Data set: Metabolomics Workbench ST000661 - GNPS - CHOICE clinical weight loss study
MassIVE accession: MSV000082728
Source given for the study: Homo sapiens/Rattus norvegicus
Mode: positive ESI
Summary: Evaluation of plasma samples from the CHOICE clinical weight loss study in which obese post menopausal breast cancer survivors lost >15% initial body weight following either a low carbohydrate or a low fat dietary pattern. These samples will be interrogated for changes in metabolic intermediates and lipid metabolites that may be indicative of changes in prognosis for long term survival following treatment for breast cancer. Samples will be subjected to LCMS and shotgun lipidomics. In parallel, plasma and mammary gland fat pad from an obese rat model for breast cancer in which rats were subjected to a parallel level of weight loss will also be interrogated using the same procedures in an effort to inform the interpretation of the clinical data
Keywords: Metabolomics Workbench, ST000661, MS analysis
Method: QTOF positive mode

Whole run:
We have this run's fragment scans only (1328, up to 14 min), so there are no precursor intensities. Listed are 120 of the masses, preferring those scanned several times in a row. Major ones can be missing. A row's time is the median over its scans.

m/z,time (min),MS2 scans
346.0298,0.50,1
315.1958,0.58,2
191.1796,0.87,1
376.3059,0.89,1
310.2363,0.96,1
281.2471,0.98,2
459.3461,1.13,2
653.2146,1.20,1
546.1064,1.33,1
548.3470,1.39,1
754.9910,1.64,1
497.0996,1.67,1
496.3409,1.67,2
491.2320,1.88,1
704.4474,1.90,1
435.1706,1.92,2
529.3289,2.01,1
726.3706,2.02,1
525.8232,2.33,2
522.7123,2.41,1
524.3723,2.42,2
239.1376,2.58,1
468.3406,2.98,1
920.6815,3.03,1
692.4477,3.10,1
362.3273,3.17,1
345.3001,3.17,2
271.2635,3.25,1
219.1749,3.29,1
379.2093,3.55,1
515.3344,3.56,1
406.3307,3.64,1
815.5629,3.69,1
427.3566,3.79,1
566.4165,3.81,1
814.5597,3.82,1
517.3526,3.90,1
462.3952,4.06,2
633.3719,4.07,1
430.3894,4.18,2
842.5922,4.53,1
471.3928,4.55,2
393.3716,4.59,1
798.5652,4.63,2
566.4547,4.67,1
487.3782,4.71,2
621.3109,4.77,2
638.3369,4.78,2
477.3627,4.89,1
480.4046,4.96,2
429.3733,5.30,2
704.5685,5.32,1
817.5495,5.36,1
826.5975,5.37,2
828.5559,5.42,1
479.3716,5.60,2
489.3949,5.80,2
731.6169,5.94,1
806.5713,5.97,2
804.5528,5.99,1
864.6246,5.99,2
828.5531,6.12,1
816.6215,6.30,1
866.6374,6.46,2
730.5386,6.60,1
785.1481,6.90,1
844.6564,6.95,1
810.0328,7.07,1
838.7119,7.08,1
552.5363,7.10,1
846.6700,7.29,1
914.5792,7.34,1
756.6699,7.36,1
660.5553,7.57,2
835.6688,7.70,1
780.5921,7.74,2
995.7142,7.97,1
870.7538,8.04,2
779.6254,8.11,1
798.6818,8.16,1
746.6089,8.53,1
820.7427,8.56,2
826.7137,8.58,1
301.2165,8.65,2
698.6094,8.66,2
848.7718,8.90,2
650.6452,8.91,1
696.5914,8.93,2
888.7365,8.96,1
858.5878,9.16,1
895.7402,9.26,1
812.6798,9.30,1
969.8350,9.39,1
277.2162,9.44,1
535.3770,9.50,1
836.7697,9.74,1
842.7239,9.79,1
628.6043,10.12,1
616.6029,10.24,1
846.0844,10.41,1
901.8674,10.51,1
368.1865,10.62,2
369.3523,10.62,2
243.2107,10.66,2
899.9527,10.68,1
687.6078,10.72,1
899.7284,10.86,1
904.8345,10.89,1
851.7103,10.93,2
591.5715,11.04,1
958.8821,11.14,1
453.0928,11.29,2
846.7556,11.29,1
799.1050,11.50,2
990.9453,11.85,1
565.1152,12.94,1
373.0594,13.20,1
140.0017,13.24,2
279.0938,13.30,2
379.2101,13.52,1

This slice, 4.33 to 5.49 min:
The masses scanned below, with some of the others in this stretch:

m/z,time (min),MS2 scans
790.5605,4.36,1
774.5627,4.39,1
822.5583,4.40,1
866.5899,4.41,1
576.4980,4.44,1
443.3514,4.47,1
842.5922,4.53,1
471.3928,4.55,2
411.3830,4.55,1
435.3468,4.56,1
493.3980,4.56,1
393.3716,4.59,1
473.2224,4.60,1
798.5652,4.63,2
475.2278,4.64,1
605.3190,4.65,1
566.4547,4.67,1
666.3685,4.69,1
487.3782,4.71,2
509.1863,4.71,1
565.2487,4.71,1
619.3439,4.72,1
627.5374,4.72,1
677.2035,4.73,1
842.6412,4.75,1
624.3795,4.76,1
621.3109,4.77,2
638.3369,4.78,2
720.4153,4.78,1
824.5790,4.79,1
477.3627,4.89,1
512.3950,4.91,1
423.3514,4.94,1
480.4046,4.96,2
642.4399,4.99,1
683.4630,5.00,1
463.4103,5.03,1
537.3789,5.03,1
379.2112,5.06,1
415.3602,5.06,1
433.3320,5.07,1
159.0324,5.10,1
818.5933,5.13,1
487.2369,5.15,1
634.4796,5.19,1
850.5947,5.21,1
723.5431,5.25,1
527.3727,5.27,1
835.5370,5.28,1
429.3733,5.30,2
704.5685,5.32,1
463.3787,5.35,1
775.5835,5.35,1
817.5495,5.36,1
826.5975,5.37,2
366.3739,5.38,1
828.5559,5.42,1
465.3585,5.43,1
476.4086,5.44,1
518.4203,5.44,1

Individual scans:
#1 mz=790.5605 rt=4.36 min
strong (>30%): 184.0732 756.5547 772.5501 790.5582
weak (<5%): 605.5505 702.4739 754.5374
Best ion formula, uncertain: C42H81NO10P+.
Assigned peaks: 184.0732 C5H15NO4P+ | 605.5505 C39H73O4+ | 702.4739 C37H69NO9P+ loss of C5H12O | 754.5374 C42H77NO8P+ loss of 2 H2O | 772.5501 C42H79NO9P+ loss of H2O | 790.5582 C42H81NO10P+ (precursor)

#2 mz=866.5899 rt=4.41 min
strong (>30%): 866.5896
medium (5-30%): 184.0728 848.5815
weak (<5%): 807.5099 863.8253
Probably PC 40:6;O2, C48H84NO10P, as [M+H]+.
Assigned peaks: 184.0728 C5H15NO4P+ | 848.5815 C48H83NO9P+ loss of H2O | 866.5896 C48H85NO10P+ (precursor)

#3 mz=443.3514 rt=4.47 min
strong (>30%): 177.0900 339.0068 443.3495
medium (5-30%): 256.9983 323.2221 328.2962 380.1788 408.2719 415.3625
Ion formula C29H47O3+; adduct and structure open. This scan alone may not settle the call.

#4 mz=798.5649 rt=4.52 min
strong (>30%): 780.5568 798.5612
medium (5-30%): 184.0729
Ion C44H81NO9P+, likely [M+H]+ of C44H80NO9P; structure open. Class: Glycerophospholipids.
Assigned peaks: 184.0729 C5H15NO4P+ | 780.5568 C44H79NO8P+ loss of H2O | 798.5612 C44H81NO9P+ (precursor)

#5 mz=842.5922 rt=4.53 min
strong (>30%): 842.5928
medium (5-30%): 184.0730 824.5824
Tentatively the lipid PC O-38:5;O3 (C46H84NO10P, [M+H]+).
Assigned peaks: 184.0730 C5H15NO4P+ | 824.5824 C46H83NO9P+ loss of H2O | 842.5928 C46H85NO10P+ (precursor)

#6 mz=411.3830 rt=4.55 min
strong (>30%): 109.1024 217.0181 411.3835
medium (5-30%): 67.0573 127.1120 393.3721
Best ion formula, uncertain: C26H51O3+.

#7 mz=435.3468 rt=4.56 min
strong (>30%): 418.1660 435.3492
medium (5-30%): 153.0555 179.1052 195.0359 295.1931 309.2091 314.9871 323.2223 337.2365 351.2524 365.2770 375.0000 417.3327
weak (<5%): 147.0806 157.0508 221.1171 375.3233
Best ion formula, uncertain: C27H47O4+. This scan alone may not settle the call.

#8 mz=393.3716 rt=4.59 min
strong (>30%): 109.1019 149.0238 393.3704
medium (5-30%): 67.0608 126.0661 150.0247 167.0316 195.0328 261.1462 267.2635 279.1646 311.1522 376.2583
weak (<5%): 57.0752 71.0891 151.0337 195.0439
Best ion formula, uncertain: C26H49O2+. This scan alone may not settle the call.

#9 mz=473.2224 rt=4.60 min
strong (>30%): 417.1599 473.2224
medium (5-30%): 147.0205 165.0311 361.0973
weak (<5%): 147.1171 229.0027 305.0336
Losses from the precursor: C4H8 to 417.1599. Candidate ion formulas, none certain: C23H39O6P2+ 0.34. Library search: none.

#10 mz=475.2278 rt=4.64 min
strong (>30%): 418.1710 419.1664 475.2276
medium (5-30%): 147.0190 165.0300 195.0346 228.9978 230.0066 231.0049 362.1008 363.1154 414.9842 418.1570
Losses from the precursor: C4H8 to 419.1664. Candidate ion formulas, none certain: C25H35N2O5S+ 0.12. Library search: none.

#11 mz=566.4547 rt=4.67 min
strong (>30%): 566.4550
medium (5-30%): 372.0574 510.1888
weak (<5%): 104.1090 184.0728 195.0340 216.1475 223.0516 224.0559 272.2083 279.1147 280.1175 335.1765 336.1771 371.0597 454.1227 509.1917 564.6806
Best ion formula, uncertain: C30H65NO6P+.

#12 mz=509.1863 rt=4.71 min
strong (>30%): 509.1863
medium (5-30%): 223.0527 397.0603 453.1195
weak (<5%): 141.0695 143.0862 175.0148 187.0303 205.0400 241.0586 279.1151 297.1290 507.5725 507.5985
Reads as metal adduct ion.

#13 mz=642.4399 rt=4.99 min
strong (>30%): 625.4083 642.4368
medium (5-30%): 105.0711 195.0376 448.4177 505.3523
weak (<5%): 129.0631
Best ion formula, uncertain: C38H60NO7+.
Assigned peaks: 448.4177 C29H54NO2+ | 505.3523 C30H49O6+ | 625.4083 C38H57O7+ loss of NH3 | 642.4368 C38H60NO7+ (precursor)

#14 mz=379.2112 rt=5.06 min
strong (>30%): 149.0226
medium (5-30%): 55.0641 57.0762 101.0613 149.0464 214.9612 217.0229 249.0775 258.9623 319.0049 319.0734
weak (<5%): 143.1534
Candidate ion formulas, none certain: C21H31O6+ 0.11. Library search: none.

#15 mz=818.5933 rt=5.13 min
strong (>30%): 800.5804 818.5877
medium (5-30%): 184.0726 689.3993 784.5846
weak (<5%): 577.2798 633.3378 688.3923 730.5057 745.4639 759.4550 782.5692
Tentatively the lipid PC 36:2;O2 (C44H84NO10P, [M+H]+).
Assigned peaks: 184.0726 C5H15NO4P+ | 730.5057 C39H73NO9P+ loss of C5H12O | 782.5692 C44H81NO8P+ loss of 2 H2O | 800.5804 C44H83NO9P+ loss of H2O | 818.5877 C44H85NO10P+ (precursor)

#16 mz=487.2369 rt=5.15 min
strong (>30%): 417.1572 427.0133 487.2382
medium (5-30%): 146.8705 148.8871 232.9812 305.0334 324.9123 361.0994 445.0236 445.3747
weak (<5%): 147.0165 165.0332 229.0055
Best ion formula, uncertain: C24H41O6P2+. This scan alone may not settle the call. Much of the strong signal is not assigned to this ion.

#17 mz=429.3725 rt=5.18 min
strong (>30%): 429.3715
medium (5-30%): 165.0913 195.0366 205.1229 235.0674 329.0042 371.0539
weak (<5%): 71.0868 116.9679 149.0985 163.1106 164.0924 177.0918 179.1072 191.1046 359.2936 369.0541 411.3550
Ion formula C29H49O2+; adduct and structure open. This scan alone may not settle the call.

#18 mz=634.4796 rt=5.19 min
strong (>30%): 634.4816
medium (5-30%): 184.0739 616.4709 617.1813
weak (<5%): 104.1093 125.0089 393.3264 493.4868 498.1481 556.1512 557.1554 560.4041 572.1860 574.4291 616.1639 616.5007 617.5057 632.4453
Lipid LPC 26:1 (C34H68NO7P, [M+H]+); chains and positions are not fixed.

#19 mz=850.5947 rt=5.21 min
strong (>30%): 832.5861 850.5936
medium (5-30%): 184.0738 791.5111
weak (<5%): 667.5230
Probably PC 40:6;O, C48H84NO9P, as [M+H]+.
Assigned peaks: 184.0738 C5H15NO4P+ | 667.5230 C43H72O3P+ | 832.5861 C48H83NO8P+ loss of H2O | 850.5936 C48H85NO9P+ (precursor)

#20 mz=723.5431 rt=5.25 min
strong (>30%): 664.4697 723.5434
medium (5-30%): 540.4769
Tentatively the lipid SM 34:2;O2 (C39H77N2O6P, [M+Na]+).
Assigned peaks: 664.4697 C36H68NNaO6P+ loss of C3H9N | 723.5434 C39H77N2NaO6P+ (precursor)

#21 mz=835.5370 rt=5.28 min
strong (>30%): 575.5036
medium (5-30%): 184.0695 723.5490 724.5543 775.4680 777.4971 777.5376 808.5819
Best ion formula, uncertain: C43H80O13P+. Another ion of the same compound would help confirm this.
Assigned peaks: 575.5036 C37H67O4+

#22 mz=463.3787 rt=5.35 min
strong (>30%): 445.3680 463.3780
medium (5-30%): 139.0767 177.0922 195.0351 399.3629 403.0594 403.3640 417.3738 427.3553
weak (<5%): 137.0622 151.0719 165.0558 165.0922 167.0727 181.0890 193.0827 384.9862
Best ion formula, uncertain: C29H51O4+. Another ion of the same compound would help confirm this.
Assigned peaks: 165.0558 C9H9O3+ | 177.0922 C11H13O2+ | 399.3629 C28H47O+ loss of CH2O2 + H2O | 417.3738 C28H49O2+ loss of CH2O2 | 427.3553 C29H47O2+ loss of 2 H2O | 445.3680 C29H49O3+ loss of H2O | 463.3780 C29H51O4+ (precursor)

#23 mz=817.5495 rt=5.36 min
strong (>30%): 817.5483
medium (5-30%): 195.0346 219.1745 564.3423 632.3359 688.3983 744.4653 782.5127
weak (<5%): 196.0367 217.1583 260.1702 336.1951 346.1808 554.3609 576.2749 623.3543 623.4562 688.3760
Best ion formula, uncertain: C48H73N4O7+.
Assigned peaks: 217.1583 C15H21O+ | 219.1745 C15H23O+ | 336.1951 C22H26NO2+ | 346.1808 C23H24NO2+ | 564.3423 C33H46N3O5+ | 632.3359 C36H46N3O7+ | 688.3983 C40H54N3O7+ | 782.5127 C48H68N3O6+ loss of H2O + NH3 | 817.5483 C48H73N4O7+ (precursor)
Structure candidates for C48H69N3O7 [M+NH4]+, most likely first: 0.12 CC(C)(C)c1cc(Cn2c(=O)n(Cc3cc(C(C)(C)C)c(O)c(C(C)(C)C)c3)c(=O)n(C(O)c3cc(C(C)(C)C)c(O)c(C(C)(C)C)c3)c2=O)cc(C(C)(C)C)c1O (in silico) | 0.04 CC(C)(C)c1cc(Cn2c(=O)n(Cc3cc(C(C)(C)C)c(O)c(C(C)(C)C)c3)c(=O)n(Cc3cc(C(C)(C)C)c(O)c(C(C)(C)CO)c3)c2=O)cc(C(C)(C)C)c1O (in silico) | 0.84 something else

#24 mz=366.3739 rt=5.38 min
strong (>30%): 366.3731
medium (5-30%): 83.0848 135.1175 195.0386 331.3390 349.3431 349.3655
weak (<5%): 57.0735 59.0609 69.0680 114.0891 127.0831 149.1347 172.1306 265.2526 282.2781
Best ion formula, uncertain: C24H48NO+.

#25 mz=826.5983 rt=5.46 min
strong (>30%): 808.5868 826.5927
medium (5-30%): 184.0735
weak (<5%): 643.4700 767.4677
Tentatively the lipid PC 38:4;O (C46H84NO9P, [M+H]+). This scan alone may not settle the call.
Assigned peaks: 184.0735 C5H15NO4P+ | 643.4700 C36H68O7P+ | 808.5868 C46H83NO8P+ loss of H2O | 826.5927 C46H85NO9P+ (precursor)

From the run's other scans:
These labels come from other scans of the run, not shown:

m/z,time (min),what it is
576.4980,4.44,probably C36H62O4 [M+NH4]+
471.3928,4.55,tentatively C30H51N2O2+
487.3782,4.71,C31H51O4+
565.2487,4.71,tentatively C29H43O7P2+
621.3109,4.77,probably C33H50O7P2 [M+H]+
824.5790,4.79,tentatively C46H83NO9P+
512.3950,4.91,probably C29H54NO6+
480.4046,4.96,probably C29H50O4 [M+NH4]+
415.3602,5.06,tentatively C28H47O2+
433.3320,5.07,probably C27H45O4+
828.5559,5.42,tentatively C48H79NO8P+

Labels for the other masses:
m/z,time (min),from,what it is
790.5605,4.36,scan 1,tentatively C42H81NO10P+
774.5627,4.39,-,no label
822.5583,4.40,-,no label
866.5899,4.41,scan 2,"likely PC 40:6;O2, C48H84NO10P [M+H]+"
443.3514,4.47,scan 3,probably C29H47O3+
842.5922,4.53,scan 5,"tentatively PC O-38:5;O3, C46H84NO10P [M+H]+"
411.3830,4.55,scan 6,tentatively C26H51O3+
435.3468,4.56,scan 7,tentatively C27H47O4+
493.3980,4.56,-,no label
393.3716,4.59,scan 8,tentatively C26H49O2+
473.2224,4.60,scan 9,no label
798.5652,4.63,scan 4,probably C44H80NO9P [M+H]+
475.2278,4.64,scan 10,no label
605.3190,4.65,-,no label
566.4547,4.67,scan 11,tentatively C30H65NO6P+
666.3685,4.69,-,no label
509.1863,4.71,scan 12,probably a metal adduct ion
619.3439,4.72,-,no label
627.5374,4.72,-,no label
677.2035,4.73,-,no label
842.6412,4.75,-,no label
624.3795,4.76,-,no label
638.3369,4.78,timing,probably [M+NH4]+ of the molecule that gives 621.3109 (C33H50O7P2)
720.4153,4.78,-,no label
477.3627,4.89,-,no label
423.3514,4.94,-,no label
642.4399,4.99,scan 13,tentatively C38H60NO7+
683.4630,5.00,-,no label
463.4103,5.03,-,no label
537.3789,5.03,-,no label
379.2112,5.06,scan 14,no label
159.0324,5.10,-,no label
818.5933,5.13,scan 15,"tentatively PC 36:2;O2, C44H84NO10P [M+H]+"
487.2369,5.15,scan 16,tentatively C24H41O6P2+ (the spectrum may be mixed)
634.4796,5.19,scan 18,"likely LPC 26:1, C34H68NO7P [M+H]+"
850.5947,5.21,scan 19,"likely PC 40:6;O, C48H84NO9P [M+H]+"
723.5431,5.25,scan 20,"tentatively SM 34:2;O2, C39H77N2O6P [M+Na]+"
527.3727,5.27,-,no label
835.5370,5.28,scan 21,tentatively C43H80O13P+
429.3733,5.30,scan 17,probably C29H49O2+
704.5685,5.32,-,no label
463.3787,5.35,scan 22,tentatively C29H51O4+
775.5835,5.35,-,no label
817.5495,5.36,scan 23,tentatively C48H73N4O7+
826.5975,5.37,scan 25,"tentatively PC 38:4;O, C46H84NO9P [M+H]+"
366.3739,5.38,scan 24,tentatively C24H48NO+
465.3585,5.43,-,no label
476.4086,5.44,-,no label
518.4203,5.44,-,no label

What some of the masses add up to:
- At 4.77 min, 2 masses probably come from one molecule, C33H50O7P2: 621.3109 [M+H]+ and 638.3369 [M+NH4]+.